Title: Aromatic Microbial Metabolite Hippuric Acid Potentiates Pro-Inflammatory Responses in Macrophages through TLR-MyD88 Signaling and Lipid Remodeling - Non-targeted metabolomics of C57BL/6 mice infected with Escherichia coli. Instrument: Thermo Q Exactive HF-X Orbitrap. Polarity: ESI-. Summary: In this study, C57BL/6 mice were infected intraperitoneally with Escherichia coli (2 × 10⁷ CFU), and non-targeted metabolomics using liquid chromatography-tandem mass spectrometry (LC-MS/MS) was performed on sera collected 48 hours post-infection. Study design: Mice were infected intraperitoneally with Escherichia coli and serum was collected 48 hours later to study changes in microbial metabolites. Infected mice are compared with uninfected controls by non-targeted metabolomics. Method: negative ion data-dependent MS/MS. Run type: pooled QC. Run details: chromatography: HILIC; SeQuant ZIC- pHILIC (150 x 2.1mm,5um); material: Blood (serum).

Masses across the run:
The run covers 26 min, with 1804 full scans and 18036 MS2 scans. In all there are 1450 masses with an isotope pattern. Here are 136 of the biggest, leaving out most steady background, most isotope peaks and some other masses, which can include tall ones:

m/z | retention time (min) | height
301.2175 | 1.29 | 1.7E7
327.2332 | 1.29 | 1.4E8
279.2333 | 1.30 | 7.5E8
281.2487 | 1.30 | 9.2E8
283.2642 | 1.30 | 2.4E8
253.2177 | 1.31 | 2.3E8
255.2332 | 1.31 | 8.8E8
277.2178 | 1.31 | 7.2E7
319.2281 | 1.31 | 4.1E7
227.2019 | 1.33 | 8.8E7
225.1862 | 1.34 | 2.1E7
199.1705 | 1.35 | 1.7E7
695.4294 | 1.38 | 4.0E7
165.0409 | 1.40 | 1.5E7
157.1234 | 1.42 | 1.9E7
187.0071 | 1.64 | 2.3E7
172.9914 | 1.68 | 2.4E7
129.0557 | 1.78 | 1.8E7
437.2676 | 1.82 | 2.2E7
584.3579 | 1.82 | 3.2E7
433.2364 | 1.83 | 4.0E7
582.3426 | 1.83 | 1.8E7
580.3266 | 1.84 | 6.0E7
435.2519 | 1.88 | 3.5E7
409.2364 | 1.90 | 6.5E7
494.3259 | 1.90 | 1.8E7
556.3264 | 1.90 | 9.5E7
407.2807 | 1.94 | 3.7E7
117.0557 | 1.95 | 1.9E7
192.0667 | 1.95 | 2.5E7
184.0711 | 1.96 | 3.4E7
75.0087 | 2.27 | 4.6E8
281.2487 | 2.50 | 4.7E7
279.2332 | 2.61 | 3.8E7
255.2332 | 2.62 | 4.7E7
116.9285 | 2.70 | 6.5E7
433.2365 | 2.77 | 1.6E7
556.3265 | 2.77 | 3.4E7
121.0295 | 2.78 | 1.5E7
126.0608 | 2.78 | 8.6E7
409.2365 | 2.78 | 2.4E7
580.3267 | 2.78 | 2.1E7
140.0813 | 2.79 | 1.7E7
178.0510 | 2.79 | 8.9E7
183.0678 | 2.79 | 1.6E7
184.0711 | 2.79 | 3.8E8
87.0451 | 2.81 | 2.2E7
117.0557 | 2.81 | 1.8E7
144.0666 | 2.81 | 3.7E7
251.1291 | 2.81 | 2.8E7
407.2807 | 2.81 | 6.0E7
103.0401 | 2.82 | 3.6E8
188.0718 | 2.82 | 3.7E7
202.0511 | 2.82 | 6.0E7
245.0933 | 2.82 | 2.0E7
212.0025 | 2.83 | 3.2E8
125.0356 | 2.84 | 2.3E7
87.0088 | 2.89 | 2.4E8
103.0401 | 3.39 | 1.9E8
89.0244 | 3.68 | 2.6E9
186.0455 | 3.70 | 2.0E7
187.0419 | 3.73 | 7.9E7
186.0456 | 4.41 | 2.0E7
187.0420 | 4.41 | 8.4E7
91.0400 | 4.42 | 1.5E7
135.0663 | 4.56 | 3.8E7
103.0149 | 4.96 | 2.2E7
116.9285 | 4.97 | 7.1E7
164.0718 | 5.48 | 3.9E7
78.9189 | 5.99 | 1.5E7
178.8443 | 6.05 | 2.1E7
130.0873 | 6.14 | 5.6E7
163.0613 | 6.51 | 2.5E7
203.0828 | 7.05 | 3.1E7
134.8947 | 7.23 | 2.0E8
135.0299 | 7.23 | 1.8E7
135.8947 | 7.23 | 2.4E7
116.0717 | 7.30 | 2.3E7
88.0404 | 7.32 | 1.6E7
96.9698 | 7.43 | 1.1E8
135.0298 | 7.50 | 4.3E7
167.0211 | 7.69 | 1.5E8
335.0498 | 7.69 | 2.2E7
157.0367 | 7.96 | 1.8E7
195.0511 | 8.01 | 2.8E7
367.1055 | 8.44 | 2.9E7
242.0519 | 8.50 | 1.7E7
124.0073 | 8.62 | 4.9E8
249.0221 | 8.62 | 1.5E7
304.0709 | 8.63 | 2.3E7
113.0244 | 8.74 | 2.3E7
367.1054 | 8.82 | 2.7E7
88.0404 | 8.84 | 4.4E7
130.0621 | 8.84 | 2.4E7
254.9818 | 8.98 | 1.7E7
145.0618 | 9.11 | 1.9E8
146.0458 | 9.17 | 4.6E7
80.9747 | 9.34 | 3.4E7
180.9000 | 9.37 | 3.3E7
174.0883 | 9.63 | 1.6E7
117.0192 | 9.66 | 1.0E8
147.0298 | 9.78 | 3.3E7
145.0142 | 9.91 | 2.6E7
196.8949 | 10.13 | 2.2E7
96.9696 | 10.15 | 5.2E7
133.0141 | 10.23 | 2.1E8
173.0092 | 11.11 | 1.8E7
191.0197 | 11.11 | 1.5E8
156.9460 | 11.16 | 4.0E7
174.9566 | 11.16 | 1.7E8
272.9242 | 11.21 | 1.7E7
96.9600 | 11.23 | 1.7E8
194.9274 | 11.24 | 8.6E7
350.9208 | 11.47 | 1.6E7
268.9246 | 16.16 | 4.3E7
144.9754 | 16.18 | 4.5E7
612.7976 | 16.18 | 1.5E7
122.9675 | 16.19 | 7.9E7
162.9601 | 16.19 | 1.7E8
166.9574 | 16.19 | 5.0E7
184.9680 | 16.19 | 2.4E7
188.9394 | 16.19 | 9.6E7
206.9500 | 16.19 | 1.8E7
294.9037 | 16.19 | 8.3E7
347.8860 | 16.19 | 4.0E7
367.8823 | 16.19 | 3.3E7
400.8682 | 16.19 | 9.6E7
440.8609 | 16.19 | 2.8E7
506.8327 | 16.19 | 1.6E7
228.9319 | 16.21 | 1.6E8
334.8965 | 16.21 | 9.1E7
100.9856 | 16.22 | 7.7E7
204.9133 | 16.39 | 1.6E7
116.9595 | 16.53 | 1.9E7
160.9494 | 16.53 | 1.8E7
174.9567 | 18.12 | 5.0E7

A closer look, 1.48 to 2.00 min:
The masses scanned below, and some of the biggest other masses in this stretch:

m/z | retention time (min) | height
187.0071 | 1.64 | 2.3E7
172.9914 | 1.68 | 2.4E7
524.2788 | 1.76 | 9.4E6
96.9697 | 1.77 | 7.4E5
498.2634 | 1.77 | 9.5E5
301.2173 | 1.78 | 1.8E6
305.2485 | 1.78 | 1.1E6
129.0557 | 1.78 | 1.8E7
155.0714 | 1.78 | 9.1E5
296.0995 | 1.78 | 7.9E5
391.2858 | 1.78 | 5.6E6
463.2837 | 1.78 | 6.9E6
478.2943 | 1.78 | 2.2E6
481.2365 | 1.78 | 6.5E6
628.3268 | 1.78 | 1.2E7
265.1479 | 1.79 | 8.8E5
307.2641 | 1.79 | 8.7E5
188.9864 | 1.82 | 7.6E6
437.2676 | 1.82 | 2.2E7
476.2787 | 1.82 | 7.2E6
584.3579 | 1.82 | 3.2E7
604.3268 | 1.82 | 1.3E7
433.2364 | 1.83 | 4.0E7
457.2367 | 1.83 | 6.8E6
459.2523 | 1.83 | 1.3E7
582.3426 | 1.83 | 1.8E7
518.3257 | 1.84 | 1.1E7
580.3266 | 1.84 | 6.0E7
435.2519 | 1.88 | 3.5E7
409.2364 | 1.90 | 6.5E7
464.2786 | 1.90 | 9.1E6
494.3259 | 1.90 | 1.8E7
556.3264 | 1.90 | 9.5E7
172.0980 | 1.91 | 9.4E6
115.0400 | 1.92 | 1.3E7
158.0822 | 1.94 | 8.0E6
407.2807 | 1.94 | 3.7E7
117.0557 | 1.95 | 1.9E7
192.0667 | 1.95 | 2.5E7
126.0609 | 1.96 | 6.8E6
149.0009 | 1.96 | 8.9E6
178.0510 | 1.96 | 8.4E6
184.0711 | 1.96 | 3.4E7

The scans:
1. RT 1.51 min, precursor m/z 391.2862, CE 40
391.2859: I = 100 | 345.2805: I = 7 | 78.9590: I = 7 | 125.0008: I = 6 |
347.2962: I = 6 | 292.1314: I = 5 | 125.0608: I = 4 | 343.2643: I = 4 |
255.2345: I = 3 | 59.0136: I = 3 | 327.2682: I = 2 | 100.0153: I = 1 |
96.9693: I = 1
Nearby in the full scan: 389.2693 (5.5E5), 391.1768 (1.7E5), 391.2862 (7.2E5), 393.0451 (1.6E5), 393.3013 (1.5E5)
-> Ion formula C24H39O4-; adduct and structure open.

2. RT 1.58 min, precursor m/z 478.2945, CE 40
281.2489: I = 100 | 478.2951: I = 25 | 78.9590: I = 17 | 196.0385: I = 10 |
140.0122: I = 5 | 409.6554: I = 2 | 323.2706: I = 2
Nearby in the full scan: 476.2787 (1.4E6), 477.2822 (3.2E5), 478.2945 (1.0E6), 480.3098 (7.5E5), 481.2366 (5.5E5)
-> Level 3: LPE 18:1 | C23H46NO7P | [M-H]-.
Peak assignments:
  m/z 78.9590 O3P-
  m/z 140.0122 C2H7NO4P-
  m/z 196.0385 C5H11NO5P-
  m/z 281.2489 C18H33O2-
  m/z 478.2951 C23H45NO7P- (precursor)

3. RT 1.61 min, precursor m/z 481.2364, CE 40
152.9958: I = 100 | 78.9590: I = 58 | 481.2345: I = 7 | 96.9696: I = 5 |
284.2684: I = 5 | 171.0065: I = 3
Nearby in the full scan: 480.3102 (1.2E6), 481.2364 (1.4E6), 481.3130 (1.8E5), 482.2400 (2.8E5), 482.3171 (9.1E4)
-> C25H38O7P-; most likely C25H39O7P as [M-H]-. No structure assigned. (p = 0.95).
Peak assignments:
  m/z 78.9590 O3P-
  m/z 96.9696 H2O4P-
  m/z 152.9958 C3H6O5P-
  m/z 481.2345 C25H38O7P- (precursor)

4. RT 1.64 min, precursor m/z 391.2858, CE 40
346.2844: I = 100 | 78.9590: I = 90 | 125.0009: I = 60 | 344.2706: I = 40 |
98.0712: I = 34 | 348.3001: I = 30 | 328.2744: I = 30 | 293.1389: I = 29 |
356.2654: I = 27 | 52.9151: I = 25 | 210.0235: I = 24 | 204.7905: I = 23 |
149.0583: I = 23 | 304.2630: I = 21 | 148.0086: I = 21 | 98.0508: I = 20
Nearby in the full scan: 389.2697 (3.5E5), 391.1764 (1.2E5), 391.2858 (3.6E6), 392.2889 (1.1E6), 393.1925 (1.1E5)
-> Ion formula probably C24H39O4-. Some main peaks are unassigned, so the spectrum may be mixed.

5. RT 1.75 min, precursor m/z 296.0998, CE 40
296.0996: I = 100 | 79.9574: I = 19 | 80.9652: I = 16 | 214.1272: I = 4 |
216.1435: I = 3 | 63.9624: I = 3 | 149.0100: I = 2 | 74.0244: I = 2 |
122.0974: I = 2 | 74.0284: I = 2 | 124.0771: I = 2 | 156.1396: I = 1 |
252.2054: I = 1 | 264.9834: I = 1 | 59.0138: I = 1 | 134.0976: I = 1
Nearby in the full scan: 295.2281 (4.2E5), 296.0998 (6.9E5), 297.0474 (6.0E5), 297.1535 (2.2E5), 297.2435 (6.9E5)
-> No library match. Tentative formulas, best first: C11H22NO4S2- 0.84. If right, neutral C11H23NO4S2, [M-H]-. Under C11H22NO4S2-: fragments: 216.1435 C11H22NOS-, 214.1272 C11H20NOS-, 156.1396 C9H18NO-, 149.0100 C5H9OS2-, 134.0976 C9H12N-, 124.0771 C7H10NO-, 122.0974 C8H12N-, 80.9652 HO3S-, 74.0244 C2H4NO2-, 59.0138 C2H3O2-. Losses from the precursor: SO3 to 216.1435.

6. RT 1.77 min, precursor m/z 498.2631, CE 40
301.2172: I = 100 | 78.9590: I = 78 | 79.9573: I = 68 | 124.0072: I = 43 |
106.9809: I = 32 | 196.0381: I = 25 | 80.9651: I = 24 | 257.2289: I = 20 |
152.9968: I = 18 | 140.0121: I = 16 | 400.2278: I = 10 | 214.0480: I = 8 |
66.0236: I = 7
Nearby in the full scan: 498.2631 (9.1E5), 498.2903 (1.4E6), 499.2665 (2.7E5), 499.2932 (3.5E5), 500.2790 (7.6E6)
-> Ion formula C25H41NO7P-; adduct and structure open. (p = 0.99).
Peak assignments:
  m/z 78.9590 O3P-
  m/z 140.0121 C2H7NO4P-
  m/z 152.9968 C3H6O5P-
  m/z 196.0381 C5H11NO5P-
  m/z 214.0480 C5H13NO6P-
  m/z 301.2172 C20H29O2-

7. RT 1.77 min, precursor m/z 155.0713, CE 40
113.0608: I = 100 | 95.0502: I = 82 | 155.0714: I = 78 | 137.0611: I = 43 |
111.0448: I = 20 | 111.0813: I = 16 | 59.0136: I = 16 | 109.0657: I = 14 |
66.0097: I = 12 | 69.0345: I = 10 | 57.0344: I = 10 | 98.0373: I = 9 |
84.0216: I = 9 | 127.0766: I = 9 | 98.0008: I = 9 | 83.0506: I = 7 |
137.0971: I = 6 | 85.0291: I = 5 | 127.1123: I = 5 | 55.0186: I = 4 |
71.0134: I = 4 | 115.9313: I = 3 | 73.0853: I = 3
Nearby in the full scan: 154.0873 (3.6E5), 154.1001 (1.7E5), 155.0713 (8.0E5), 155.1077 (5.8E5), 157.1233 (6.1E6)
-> Ion formula C8H11O3-; adduct and structure open. (p = 1.00).
Peak assignments:
  m/z 55.0186 C3H3O-
  m/z 57.0344 C3H5O- (C5H6O2 lost)
  m/z 59.0136 C2H3O2- (C6H8O lost)
  m/z 69.0345 C4H5O- (C4H6O2 lost)
  m/z 71.0134 C3H3O2- (C5H8O lost)
  m/z 83.0506 C5H7O- (C3H4O2 lost)
  m/z 85.0291 C4H5O2- (C4H6O lost)
  m/z 95.0502 C6H7O- (C2H4O2 lost)
  m/z 109.0657 C7H9O- (CH2O2 lost)
  m/z 111.0448 C6H7O2- (C2H4O lost)
  m/z 111.0813 C7H11O- (CO2 lost)
  m/z 113.0608 C6H9O2- (C2H2O lost)
  m/z 127.0766 C7H11O2- (CO lost)
  m/z 137.0611 C8H9O2- (H2O lost)
  m/z 155.0714 C8H11O3- (precursor)

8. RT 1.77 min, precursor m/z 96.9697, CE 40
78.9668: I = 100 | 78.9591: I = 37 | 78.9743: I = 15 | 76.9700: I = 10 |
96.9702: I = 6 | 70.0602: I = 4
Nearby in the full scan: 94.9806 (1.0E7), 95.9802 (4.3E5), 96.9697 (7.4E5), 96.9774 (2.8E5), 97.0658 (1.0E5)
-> Likely inorganic or metal-containing ion. (p = 0.80)

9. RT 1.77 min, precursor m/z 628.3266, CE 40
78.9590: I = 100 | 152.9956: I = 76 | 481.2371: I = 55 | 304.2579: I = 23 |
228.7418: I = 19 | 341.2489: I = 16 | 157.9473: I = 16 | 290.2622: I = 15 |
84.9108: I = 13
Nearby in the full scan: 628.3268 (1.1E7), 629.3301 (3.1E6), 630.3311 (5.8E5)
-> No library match. Tentative formulas, best first: C31H51NO10P- 0.82. If right, neutral C31H52NO10P, [M-H]-. Under C31H51NO10P-: assigned ions: 481.2371 C25H38O7P-, 341.2489 C23H33O2-, 152.9956 C3H6O5P-, 78.9590 O3P-.

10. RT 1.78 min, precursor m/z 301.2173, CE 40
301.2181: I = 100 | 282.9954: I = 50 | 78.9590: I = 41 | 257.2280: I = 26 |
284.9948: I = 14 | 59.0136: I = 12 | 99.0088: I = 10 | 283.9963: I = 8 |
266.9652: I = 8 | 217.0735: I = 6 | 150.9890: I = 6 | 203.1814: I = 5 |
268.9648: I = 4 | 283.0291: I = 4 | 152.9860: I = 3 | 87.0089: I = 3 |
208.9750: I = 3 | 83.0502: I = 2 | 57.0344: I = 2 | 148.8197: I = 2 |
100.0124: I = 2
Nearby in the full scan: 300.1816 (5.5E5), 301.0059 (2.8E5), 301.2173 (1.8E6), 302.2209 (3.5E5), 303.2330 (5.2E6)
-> Ion formula C20H29O2-; adduct and structure open. Possibly formed in the source.

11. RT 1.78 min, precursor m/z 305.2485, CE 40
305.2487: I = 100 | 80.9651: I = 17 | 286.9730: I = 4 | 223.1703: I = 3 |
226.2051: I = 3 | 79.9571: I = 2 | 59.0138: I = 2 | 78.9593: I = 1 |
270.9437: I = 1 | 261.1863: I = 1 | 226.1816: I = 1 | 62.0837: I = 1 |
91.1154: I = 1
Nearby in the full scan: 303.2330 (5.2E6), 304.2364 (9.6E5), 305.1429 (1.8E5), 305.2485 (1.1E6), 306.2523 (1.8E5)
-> Ion formula C20H33O2-; adduct and structure open. A better scan would help confirm this.

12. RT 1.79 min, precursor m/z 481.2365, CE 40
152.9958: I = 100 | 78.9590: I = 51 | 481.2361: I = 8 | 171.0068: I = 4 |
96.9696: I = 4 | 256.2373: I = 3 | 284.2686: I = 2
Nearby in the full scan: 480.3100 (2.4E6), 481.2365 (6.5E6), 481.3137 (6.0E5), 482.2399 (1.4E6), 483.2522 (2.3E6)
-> Ion formula C25H38O7P-; adduct and structure open. (p = 0.97).
Peak assignments:
  m/z 78.9590 O3P-
  m/z 152.9958 C3H6O5P-
  m/z 171.0068 C3H8O6P-
  m/z 481.2361 C25H38O7P- (precursor)

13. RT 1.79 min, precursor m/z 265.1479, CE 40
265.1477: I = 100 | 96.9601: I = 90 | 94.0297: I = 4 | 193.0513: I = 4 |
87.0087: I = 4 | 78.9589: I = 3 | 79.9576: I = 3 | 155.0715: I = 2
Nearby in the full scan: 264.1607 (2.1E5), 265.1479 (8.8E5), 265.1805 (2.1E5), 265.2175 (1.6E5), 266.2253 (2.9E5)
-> [M-H]- of C12H26O4S; probably Dodecyl sulfate, CCCCCCCCCCCCOS(=O)(=O)O or a near isomer. (p = 0.70). Likely class: Organic sulfuric acids and derivatives.
Peak assignments:
  m/z 87.0087 C3H3O3-
  m/z 96.9601 HO4S-
  m/z 265.1477 C12H25O4S- (precursor)
Candidates for C12H26O4S [M-H]-, with the chance of each:
  Dodecyl sulfate, CCCCCCCCCCCCOS(=O)(=O)O, p=0.39
  not listed, p=0.61

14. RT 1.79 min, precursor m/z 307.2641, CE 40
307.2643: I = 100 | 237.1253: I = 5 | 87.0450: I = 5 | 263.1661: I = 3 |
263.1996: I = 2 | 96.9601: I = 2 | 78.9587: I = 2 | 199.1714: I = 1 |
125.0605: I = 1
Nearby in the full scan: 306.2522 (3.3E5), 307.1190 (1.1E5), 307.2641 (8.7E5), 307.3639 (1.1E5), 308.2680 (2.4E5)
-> C20H35O2-; most likely C20H36O2 as [M-H]-. No structure assigned.

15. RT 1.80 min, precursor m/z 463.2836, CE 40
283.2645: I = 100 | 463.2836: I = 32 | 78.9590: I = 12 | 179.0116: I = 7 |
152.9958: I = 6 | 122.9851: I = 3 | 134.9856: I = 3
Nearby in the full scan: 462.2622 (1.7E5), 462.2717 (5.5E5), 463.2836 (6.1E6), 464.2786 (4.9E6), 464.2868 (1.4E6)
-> C23H44O7P-; most likely C23H45O7P as [M-H]-. No structure assigned. (p = 0.96).
Peak assignments:
  m/z 78.9590 O3P-
  m/z 152.9958 C3H6O5P-
  m/z 179.0116 C5H8O5P-
  m/z 283.2645 C18H35O2-
  m/z 463.2836 C23H44O7P- (precursor)

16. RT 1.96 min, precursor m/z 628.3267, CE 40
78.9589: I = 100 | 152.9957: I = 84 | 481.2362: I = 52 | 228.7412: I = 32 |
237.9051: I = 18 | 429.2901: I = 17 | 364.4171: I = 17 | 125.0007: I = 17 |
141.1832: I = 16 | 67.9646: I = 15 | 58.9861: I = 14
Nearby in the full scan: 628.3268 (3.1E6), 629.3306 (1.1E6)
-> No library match. Tentative formulas, best first: C31H51NO10P- 0.78. If right, neutral C31H52NO10P, [M-H]-. Under C31H51NO10P-: peaks explained: 481.2362 C25H38O7P-, 152.9957 C3H6O5P-, 125.0007 C2H6O4P-, 78.9589 O3P-.

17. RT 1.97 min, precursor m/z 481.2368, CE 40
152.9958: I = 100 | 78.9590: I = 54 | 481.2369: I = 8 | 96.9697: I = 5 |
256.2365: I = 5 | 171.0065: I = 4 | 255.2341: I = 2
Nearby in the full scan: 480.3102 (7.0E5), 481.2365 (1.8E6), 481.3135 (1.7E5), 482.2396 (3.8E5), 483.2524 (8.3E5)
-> C25H38O7P-; most likely C25H39O7P as [M-H]-. No structure assigned. (p = 0.95).
Peak assignments:
  m/z 78.9590 O3P-
  m/z 96.9697 H2O4P-
  m/z 152.9958 C3H6O5P-
  m/z 481.2369 C25H38O7P- (precursor)

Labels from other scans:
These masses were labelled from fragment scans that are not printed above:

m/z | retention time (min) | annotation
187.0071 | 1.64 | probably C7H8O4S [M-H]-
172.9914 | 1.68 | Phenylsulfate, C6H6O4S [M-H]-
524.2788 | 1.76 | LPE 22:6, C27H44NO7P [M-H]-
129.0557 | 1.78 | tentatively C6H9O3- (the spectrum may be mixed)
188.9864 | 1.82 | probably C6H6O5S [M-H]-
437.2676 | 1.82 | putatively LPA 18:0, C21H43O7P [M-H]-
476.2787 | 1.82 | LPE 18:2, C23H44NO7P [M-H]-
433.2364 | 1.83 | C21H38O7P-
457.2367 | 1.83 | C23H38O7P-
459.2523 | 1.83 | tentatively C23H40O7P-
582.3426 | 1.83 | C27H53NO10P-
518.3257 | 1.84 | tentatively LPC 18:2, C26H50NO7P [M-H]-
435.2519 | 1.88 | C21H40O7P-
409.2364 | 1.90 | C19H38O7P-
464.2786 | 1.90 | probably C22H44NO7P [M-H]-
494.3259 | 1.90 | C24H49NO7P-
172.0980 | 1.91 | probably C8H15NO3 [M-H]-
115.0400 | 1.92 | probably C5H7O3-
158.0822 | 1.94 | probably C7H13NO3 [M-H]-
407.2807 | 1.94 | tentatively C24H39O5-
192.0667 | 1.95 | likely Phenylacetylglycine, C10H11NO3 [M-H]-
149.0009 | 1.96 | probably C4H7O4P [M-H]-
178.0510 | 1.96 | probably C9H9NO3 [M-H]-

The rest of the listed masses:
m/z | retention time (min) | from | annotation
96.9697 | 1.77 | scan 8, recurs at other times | probably an inorganic or metal-containing ion (perhaps background, or a peak's tail)
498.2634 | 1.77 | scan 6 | C25H41NO7P-
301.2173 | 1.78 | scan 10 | probably C20H29O2-
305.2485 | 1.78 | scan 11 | probably C20H33O2-
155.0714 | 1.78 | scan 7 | C8H11O3-
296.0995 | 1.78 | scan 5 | no label
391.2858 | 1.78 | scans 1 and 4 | probably C24H39O4-
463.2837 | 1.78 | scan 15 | probably C23H45O7P [M-H]-
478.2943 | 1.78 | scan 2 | LPE 18:1, C23H46NO7P [M-H]-
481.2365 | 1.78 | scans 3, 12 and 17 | probably C25H39O7P [M-H]-
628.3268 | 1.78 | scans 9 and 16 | no label
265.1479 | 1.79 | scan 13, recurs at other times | likely Dodecyl sulfate or an isomer, C12H26O4S [M-H]-, usually a lab contaminant (perhaps background, or a peak's tail)
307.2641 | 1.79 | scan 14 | probably C20H36O2 [M-H]-
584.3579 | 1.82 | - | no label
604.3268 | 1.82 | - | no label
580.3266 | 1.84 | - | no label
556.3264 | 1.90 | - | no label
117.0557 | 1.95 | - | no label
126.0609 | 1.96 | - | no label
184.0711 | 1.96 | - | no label